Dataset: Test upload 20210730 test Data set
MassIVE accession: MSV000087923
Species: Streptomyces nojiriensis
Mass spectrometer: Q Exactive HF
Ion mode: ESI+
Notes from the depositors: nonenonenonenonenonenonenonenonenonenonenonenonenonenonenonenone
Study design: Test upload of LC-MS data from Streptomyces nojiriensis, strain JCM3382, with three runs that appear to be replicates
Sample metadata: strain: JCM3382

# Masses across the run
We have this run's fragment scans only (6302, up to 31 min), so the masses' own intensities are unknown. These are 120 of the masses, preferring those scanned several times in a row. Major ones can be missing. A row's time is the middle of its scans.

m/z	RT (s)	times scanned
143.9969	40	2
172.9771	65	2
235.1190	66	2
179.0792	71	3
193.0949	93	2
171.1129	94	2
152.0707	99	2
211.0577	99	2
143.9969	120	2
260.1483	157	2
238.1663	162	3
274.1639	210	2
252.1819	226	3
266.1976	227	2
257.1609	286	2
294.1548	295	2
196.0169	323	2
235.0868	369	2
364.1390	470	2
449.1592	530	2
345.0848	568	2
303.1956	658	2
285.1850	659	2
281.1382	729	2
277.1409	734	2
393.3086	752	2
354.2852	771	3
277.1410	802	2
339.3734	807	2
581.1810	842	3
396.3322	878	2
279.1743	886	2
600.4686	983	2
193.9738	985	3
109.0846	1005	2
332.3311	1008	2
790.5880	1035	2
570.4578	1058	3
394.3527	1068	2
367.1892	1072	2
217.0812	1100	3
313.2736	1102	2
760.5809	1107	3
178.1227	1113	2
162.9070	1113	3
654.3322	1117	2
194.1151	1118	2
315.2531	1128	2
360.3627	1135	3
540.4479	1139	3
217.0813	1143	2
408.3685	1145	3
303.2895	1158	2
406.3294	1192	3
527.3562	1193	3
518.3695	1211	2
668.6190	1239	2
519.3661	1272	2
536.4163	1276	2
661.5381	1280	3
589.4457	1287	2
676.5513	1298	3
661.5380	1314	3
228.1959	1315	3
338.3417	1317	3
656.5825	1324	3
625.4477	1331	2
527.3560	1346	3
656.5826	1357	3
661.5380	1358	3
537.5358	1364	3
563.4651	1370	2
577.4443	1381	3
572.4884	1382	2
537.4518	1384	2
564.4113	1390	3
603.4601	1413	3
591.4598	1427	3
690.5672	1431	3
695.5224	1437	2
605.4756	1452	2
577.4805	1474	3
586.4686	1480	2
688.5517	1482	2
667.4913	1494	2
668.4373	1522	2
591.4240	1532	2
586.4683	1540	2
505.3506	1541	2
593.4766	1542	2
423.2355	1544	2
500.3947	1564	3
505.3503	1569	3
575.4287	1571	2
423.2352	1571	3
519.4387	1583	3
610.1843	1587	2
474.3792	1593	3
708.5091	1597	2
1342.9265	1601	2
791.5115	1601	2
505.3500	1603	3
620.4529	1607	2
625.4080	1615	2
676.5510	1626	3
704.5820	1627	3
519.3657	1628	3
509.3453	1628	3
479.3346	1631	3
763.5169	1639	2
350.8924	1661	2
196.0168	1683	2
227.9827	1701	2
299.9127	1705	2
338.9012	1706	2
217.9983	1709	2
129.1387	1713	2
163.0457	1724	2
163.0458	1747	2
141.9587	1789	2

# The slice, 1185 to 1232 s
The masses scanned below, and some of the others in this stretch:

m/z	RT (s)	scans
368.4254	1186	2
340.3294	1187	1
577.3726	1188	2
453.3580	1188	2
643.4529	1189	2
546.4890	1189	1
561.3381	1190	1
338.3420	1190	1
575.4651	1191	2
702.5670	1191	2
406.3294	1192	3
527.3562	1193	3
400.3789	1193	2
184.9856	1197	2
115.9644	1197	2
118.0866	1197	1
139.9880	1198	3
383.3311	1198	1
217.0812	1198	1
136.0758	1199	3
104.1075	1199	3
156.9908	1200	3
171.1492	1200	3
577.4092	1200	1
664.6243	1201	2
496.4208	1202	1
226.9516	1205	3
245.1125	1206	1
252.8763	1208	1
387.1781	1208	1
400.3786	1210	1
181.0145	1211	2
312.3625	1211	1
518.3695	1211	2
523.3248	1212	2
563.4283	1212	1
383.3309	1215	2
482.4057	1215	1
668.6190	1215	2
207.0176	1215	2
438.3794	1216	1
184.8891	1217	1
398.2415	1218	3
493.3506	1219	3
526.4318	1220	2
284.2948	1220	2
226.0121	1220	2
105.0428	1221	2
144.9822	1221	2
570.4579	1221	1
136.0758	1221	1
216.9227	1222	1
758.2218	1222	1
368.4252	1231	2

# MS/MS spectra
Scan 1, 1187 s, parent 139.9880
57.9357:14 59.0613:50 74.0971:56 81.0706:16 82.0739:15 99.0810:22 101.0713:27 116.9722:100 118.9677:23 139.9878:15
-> Unknown.

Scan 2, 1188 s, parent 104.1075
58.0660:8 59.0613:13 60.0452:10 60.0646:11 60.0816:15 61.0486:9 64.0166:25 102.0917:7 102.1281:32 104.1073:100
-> Losses from the precursor: C2H6O to 58.0660. By mass alone: 102.0917 C5H12NO+.

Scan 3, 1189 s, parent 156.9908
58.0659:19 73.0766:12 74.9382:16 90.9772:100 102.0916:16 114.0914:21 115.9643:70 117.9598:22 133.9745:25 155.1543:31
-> Not annotated.

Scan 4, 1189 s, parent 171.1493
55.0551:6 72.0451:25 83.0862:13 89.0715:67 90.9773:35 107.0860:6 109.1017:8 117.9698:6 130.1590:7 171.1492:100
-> [M+H]+ of C9H18N2O; best candidate, uncertain: 3-Cyclohexyl-1,1-dimethylurea, CN(C)C(=O)NC1CCCCC1.
Structure candidates for C9H18N2O [M+H]+, most likely first: 0.59 3-Cyclohexyl-1,1-dimethylurea, CN(C)C(=O)NC1CCCCC1 | 0.41 none of these
Assigned peaks: 171.1492 C9H19N2O+ precursor | 109.1017 C8H13+ (loss of CH6N2O) | 107.0860 C8H11+ | 89.0715 C3H9N2O+ (loss of C6H10) | 83.0862 C6H11+ (loss of C3H8N2O) | 72.0451 C3H6NO+ (loss of C6H13N) | 55.0551 C4H7+ (loss of C5H12N2O)

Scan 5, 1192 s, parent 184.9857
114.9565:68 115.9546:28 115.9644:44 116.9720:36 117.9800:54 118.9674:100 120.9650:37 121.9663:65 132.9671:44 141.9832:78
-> Likely inorganic or metal-containing ion.

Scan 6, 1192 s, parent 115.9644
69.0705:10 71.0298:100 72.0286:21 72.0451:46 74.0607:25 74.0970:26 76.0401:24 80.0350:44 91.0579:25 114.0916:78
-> Not annotated.

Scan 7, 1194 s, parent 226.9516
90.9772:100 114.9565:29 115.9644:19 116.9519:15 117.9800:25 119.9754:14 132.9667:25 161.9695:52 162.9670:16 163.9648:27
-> Likely salt cluster ion.

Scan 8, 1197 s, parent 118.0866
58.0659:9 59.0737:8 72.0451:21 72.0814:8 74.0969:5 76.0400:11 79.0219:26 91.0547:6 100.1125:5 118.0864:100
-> Composition C5H12NO2+; not identified further.
Assigned peaks: 118.0864 C5H12NO2+ precursor | 76.0400 C2H6NO2+ (loss of C3H6) | 74.0969 C4H12N+ (loss of CO2) | 72.0814 C4H10N+ (loss of CH2O2) | 72.0451 C3H6NO+ (loss of C2H6O) | 58.0659 C3H8N+ (loss of C2H4O2)

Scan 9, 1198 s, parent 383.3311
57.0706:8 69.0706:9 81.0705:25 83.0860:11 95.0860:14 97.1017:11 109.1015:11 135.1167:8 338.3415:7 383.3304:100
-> Composition C27H43O+; not identified further.
Assigned peaks: 383.3304 C27H43O+ precursor | 135.1167 C10H15+ | 109.1015 C8H13+ | 97.1017 C7H13+ | 95.0860 C7H11+ | 83.0860 C6H11+ | 81.0705 C6H9+ | 69.0706 C5H9+ | 57.0706 C4H9+

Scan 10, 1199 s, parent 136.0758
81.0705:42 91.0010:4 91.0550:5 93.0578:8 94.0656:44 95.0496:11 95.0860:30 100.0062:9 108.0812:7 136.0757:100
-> Composition C8H10NO+; not identified further.
Assigned peaks: 136.0757 C8H10NO+ precursor | 108.0812 C7H10N+ (loss of CO) | 95.0496 C6H7O+ (loss of C2H3N) | 94.0656 C6H8N+ (loss of C2H2O) | 93.0578 C6H7N+• | 91.0550 C7H7+ (loss of CH3NO) | 81.0705 C6H9+ (loss of C2HNO)

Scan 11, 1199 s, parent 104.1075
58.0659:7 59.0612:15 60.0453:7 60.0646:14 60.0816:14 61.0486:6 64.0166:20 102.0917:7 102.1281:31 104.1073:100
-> Losses from the precursor: C2H6O to 58.0659. By mass alone: 102.0917 C5H12NO+.

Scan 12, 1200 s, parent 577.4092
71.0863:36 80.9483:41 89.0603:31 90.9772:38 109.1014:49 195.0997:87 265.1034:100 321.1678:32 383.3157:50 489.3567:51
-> By mass alone: 109.1014 C8H13+, 89.0603 C4H9O2+. Possible markers: 89.0603 (polyethylene glycol unit).

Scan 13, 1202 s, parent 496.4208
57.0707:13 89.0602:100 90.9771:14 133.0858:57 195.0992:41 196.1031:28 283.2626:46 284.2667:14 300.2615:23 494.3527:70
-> Ion formula probably C26H58NO7+.

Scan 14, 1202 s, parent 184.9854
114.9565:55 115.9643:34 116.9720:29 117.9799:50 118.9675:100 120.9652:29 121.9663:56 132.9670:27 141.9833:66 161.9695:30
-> Likely inorganic or metal-containing ion.

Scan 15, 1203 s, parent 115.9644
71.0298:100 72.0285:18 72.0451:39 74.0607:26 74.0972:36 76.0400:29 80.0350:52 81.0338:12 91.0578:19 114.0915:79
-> No annotation.

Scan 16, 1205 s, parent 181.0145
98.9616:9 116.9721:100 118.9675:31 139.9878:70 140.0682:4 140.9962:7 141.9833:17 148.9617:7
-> Likely inorganic or metal-containing ion.

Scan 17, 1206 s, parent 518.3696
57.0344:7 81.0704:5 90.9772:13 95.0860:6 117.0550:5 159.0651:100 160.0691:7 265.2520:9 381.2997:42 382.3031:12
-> Likely formula C27H48O8 ([M+NH4]+, ion C27H52NO8+).
Structure candidates for C27H48O8 [M+NH4]+, most likely first: 0.45 2,3-diacetyloxypropyl 12-acetyloxyoctadecanoate, CCCCCCC(CCCCCCCCCCC(=O)OCC(COC(C)=O)OC(C)=O)OC(C)=O | 0.07 1,3-diacetyloxypropan-2-yl 12-acetyloxyoctadecanoate, CCCCCCC(CCCCCCCCCCC(=O)OC(COC(C)=O)COC(C)=O)OC(C)=O | 0.06 CCCCCCCC(CCCCCCCCCC(=O)OCC(COC(C)=O)OC(C)=O)OC(C)=O | 0.04 2,3-diacetyloxypropyl 9-acetyloxyoctadecanoate, CCCCCCCCCC(CCCCCCCC(=O)OCC(COC(C)=O)OC(C)=O)OC(C)=O | 0.03 1,3-diacetyloxypropan-2-yl 10-acetyloxyoctadecanoate, CCCCCCCCC(CCCCCCCCC(=O)OC(COC(C)=O)COC(C)=O)OC(C)=O | 0.35 none of these
Assigned peaks: 381.2997 C23H41O4+ (loss of C4H11NO4) | 159.0651 C7H11O4+ | 117.0550 C5H9O3+ | 95.0860 C7H11+ | 81.0704 C6H9+ | 57.0344 C3H5O+

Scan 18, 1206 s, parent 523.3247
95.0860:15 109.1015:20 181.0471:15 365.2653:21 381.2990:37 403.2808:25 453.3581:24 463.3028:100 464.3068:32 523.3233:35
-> Elutes with scan 17, and the two masses fit one molecule, C27H48O8, as [M+NH4]+ there and [M+Na]+ here. That would make the ion C27H48NaO8+.
Structure candidates for C27H48O8 [M+Na]+, most likely first: 0.18 2,3-diacetyloxypropyl 12-acetyloxyoctadecanoate, CCCCCCC(CCCCCCCCCCC(=O)OCC(COC(C)=O)OC(C)=O)OC(C)=O | 0.16 2,3-diacetyloxypropyl 3-acetyloxyoctadecanoate, CCCCCCCCCCCCCCCC(CC(=O)OCC(COC(C)=O)OC(C)=O)OC(C)=O | 0.07 CCCCCCCC(CCCCCCCCCC(=O)OCC(COC(C)=O)OC(C)=O)OC(C)=O | 0.05 2,3-diacetyloxypropyl 10-acetyloxyoctadecanoate, CCCCCCCCC(CCCCCCCCC(=O)OCC(COC(C)=O)OC(C)=O)OC(C)=O | 0.04 1,3-diacetyloxypropan-2-yl 12-acetyloxyoctadecanoate, CCCCCCC(CCCCCCCCCCC(=O)OC(COC(C)=O)COC(C)=O)OC(C)=O | 0.50 none of these
Assigned peaks: 523.3233 C27H48NaO8+ precursor | 463.3028 C25H44NaO6+ (loss of C2H4O2) | 381.2990 C21H42NaO4+ (loss of C6H6O4) | 181.0471 C7H10NaO4+ | 109.1015 C8H13+ | 95.0860 C7H11+

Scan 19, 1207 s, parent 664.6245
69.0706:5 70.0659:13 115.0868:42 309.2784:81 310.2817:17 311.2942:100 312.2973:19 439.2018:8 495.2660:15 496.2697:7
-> Likely formula C42H82NO4 ([M]+, ion C42H82NO4+).

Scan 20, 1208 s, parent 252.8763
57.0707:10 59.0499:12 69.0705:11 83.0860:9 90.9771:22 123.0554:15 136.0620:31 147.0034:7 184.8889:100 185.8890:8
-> Likely inorganic or metal-containing ion.

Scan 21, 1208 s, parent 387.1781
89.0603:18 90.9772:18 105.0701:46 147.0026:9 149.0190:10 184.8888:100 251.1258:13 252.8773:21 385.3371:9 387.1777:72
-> By mass alone: 105.0701 C8H9+, 89.0603 C4H9O2+. Possible markers: 89.0603 (polyethylene glycol unit).

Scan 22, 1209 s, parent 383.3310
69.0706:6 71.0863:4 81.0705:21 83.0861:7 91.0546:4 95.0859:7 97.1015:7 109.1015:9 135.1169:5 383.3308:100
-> Composition C27H43O+; not identified further.
Structure candidates for C27H42O [M+H]+, most likely first: 0.26 3,5-cholestadien-7-one, CC(C)CCCC(C)C1CCC2C3C(=O)C=C4C=CCCC4(C)C3CCC12C | 0.14 Cholest-4,6-Dien-3-One, CC(C)CCCC(C)C1CCC2C3C=CC4=CC(=O)CCC4(C)C3CCC12C | 0.04 CC(C)CCCC(C)C1CCC2C3CC(=O)C4=CC=CCC4(C)C3CCC12C | 0.56 none of these
Assigned peaks: 383.3308 C27H43O+ precursor | 135.1169 C10H15+ | 109.1015 C8H13+ | 97.1015 C7H13+ | 95.0859 C7H11+ | 91.0546 C7H7+ | 83.0861 C6H11+ | 81.0705 C6H9+ | 71.0863 C5H11+ | 69.0706 C5H9+

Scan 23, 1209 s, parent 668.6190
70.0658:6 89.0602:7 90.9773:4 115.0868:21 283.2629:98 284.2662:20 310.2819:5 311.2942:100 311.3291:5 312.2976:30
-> Ion formula probably C41H82NO5+.
Assigned peaks: 311.2942 C20H39O2+ | 283.2629 C18H35O2+

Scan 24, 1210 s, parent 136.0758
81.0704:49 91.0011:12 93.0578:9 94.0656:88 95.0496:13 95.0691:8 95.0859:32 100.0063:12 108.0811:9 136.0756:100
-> Composition C8H10NO+; not identified further.
Assigned peaks: 136.0756 C8H10NO+ precursor | 108.0811 C7H10N+ (loss of CO) | 95.0496 C6H7O+ (loss of C2H3N) | 94.0656 C6H8N+ (loss of C2H2O) | 93.0578 C6H7N+• | 81.0704 C6H9+ (loss of C2HNO)

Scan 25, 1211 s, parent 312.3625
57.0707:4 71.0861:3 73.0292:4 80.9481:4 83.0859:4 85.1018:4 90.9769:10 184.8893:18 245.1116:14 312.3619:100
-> By mass alone: 85.1018 C6H13+, 83.0859 C6H11+, 71.0861 C5H11+.

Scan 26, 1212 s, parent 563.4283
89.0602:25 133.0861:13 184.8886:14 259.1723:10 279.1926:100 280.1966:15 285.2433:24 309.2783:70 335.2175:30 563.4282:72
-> By mass alone: 133.0861 C6H13O3+, 89.0602 C4H9O2+. Possible markers: 89.0602 (polyethylene glycol unit).

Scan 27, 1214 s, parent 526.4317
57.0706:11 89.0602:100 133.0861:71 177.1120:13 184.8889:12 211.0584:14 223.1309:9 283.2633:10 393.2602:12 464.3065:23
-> Ion formula probably C27H60NO8+.
Assigned peaks: 283.2633 C18H35O2+ | 57.0706 C4H9+

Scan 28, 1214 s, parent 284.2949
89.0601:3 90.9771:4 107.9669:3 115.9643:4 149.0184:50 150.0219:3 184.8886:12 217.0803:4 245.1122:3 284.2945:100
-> Ion formula probably C18H38NO+. This spectrum alone may not be enough to confirm it.

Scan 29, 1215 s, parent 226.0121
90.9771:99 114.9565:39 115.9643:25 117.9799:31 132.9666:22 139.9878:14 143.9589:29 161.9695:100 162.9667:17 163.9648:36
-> Likely inorganic or metal-containing ion.

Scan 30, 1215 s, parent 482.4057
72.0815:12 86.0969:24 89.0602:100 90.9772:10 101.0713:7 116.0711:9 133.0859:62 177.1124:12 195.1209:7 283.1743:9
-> Composition C25H56NO7+; not identified further. Class: Organooxygen compounds.

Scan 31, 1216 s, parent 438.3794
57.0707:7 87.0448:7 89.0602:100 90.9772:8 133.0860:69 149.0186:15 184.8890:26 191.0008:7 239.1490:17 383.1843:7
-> By mass alone: 133.0860 C6H13O3+, 89.0602 C4H9O2+. Possible markers: 133.0860 (polyethylene glycol unit), 89.0602 (polyethylene glycol unit).

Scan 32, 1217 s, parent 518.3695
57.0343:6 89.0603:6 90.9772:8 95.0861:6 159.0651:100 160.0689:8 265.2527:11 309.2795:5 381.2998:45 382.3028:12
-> Likely formula C27H48O8 ([M+NH4]+, ion C27H52NO8+).
Structure candidates for C27H48O8 [M+NH4]+, most likely first: 0.45 2,3-diacetyloxypropyl 12-acetyloxyoctadecanoate, CCCCCCC(CCCCCCCCCCC(=O)OCC(COC(C)=O)OC(C)=O)OC(C)=O | 0.07 1,3-diacetyloxypropan-2-yl 12-acetyloxyoctadecanoate, CCCCCCC(CCCCCCCCCCC(=O)OC(COC(C)=O)COC(C)=O)OC(C)=O | 0.06 CCCCCCCC(CCCCCCCCCC(=O)OCC(COC(C)=O)OC(C)=O)OC(C)=O | 0.04 2,3-diacetyloxypropyl 9-acetyloxyoctadecanoate, CCCCCCCCCC(CCCCCCCC(=O)OCC(COC(C)=O)OC(C)=O)OC(C)=O | 0.03 1,3-diacetyloxypropan-2-yl 10-acetyloxyoctadecanoate, CCCCCCCCC(CCCCCCCCC(=O)OC(COC(C)=O)COC(C)=O)OC(C)=O | 0.35 none of these
Assigned peaks: 381.2998 C23H41O4+ (loss of C4H11NO4) | 309.2795 C20H37O2+ | 265.2527 C18H33O+ | 159.0651 C7H11O4+ | 95.0861 C7H11+ | 57.0343 C3H5O+

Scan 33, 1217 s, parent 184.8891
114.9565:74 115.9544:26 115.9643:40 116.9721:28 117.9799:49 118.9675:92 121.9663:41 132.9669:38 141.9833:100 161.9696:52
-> Likely inorganic or metal-containing ion.

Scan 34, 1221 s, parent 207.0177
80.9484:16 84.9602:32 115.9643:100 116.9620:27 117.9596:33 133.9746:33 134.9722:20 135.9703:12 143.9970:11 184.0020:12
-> Likely inorganic or metal-containing ion.

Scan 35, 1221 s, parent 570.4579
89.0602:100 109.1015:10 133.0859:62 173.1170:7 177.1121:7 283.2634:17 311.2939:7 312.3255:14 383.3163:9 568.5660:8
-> Ion formula probably C29H64NO9+.
Assigned peaks: 283.2634 C18H35O2+ | 177.1121 C8H17O4+ | 173.1170 C9H17O3+ | 133.0859 C6H13O3+ | 109.1015 C8H13+ | 89.0602 C4H9O2+

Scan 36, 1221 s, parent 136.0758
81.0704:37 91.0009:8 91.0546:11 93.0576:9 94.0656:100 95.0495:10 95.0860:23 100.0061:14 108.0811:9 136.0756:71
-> Composition C8H10NO+; not identified further.
Assigned peaks: 136.0756 C8H10NO+ precursor | 108.0811 C7H10N+ (loss of CO) | 95.0495 C6H7O+ (loss of C2H3N) | 94.0656 C6H8N+ (loss of C2H2O) | 91.0546 C7H7+ (loss of CH3NO) | 81.0704 C6H9+ (loss of C2HNO)

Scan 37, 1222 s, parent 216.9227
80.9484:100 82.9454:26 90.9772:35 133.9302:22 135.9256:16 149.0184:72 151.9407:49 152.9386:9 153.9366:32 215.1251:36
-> Likely inorganic or metal-containing ion.

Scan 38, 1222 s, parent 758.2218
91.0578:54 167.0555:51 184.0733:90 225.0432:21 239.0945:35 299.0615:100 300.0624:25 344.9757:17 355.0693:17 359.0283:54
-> Likely siloxane background ion.

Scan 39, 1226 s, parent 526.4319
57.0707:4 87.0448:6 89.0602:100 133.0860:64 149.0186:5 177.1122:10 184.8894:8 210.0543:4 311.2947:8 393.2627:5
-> Likely formula C27H56O8 ([M+NH4]+, ion C27H60NO8+). Class: Organooxygen compounds.
Structure candidates for C27H56O8 [M+NH4]+, most likely first: 0.19 CCCCCCCCCCCCCOCCOCCOCCOCCOCCOCCOCCO | 0.10 CCCCCCCCCCCC(C)OCCOCCOCCOCCOCCOCCOCCO (in silico) | 0.71 none of these
Assigned peaks: 87.0448 C4H7O2+

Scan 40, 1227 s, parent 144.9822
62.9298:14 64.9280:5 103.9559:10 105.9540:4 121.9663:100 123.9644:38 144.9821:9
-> Likely inorganic or metal-containing ion.

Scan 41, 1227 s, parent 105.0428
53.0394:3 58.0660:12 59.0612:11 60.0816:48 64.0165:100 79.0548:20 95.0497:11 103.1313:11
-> Unassigned.

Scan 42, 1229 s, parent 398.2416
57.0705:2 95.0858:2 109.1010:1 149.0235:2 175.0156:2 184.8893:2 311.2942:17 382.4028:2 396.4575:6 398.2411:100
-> By mass alone: 109.1010 C8H13+, 95.0858 C7H11+.

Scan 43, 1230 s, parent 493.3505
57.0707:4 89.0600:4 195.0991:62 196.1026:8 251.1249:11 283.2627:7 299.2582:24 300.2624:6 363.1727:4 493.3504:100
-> Ion formula probably C27H50NaO6+.
Assigned peaks: 493.3504 C27H50NaO6+ precursor | 299.2582 C18H35O3+ (loss of C9H15NaO3) | 251.1249 C12H20NaO4+ | 195.0991 C9H16NaO3+ | 57.0707 C4H9+

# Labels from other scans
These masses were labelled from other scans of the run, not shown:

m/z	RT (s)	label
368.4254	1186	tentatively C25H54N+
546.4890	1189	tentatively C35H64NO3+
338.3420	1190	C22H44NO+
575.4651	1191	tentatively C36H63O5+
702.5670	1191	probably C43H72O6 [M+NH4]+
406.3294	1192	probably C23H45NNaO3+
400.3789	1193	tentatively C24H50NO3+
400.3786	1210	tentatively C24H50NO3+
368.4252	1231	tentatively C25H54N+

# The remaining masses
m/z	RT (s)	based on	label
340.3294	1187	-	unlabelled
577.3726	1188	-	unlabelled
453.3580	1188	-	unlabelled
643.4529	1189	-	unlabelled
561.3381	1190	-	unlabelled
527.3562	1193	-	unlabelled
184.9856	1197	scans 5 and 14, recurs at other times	probably an inorganic or metal-containing ion (perhaps background, or a peak's tail)
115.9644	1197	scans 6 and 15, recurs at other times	unlabelled (perhaps background, or a peak's tail)
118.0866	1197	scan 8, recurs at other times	C5H12NO2+ (perhaps background, or a peak's tail)
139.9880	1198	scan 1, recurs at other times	unlabelled (perhaps background, or a peak's tail)
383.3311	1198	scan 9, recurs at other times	C27H43O+ (perhaps background, or a peak's tail)
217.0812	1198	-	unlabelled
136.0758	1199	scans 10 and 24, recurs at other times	C8H10NO+ (perhaps background, or a peak's tail)
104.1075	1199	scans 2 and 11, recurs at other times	unlabelled (perhaps background, or a peak's tail)
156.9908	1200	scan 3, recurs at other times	unlabelled (perhaps background, or a peak's tail)
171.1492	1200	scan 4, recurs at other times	tentatively 3-Cyclohexyl-1,1-dimethylurea, C9H18N2O [M+H]+ (perhaps background, or a peak's tail)
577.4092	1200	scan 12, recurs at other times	unlabelled (perhaps background, or a peak's tail)
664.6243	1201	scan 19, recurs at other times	probably C42H82NO4 [M]+ (perhaps background, or a peak's tail)
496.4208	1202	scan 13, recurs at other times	tentatively C26H58NO7+ (perhaps background, or a peak's tail)
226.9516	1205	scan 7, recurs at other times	probably a salt cluster ion (perhaps background, or a peak's tail)
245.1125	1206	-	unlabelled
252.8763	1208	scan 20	probably an inorganic or metal-containing ion
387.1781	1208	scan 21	unlabelled
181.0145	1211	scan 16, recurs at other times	probably an inorganic or metal-containing ion (perhaps background, or a peak's tail)
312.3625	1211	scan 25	unlabelled
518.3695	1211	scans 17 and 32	probably C27H48O8 [M+NH4]+
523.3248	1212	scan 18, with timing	probably [M+Na]+ of the molecule that gives 518.3695 (C27H48O8)
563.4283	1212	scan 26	unlabelled
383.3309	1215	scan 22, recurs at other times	C27H43O+ (perhaps background, or a peak's tail)
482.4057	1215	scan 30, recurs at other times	C25H56NO7+ (perhaps background, or a peak's tail)
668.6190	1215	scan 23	tentatively C41H82NO5+
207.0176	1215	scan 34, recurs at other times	probably an inorganic or metal-containing ion (perhaps background, or a peak's tail)
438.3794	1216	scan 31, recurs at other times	unlabelled (perhaps background, or a peak's tail)
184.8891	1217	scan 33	probably an inorganic or metal-containing ion
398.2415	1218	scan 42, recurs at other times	unlabelled (perhaps background, or a peak's tail)
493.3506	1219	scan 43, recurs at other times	tentatively C27H50NaO6+ (perhaps background, or a peak's tail)
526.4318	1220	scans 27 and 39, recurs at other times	probably C27H56O8 [M+NH4]+ (perhaps background, or a peak's tail)
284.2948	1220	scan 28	tentatively C18H38NO+
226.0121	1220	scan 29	probably an inorganic or metal-containing ion
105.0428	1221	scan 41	unlabelled
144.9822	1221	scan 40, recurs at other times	probably an inorganic or metal-containing ion (perhaps background, or a peak's tail)
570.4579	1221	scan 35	tentatively C29H64NO9+
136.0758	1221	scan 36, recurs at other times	C8H10NO+ (perhaps background, or a peak's tail)
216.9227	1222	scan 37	probably an inorganic or metal-containing ion
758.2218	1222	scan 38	probably a siloxane background ion

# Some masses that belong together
- At 1211 s, 2 masses probably come from one molecule, C27H48O8: 518.3695 [M+NH4]+ and 523.3248 [M+Na]+.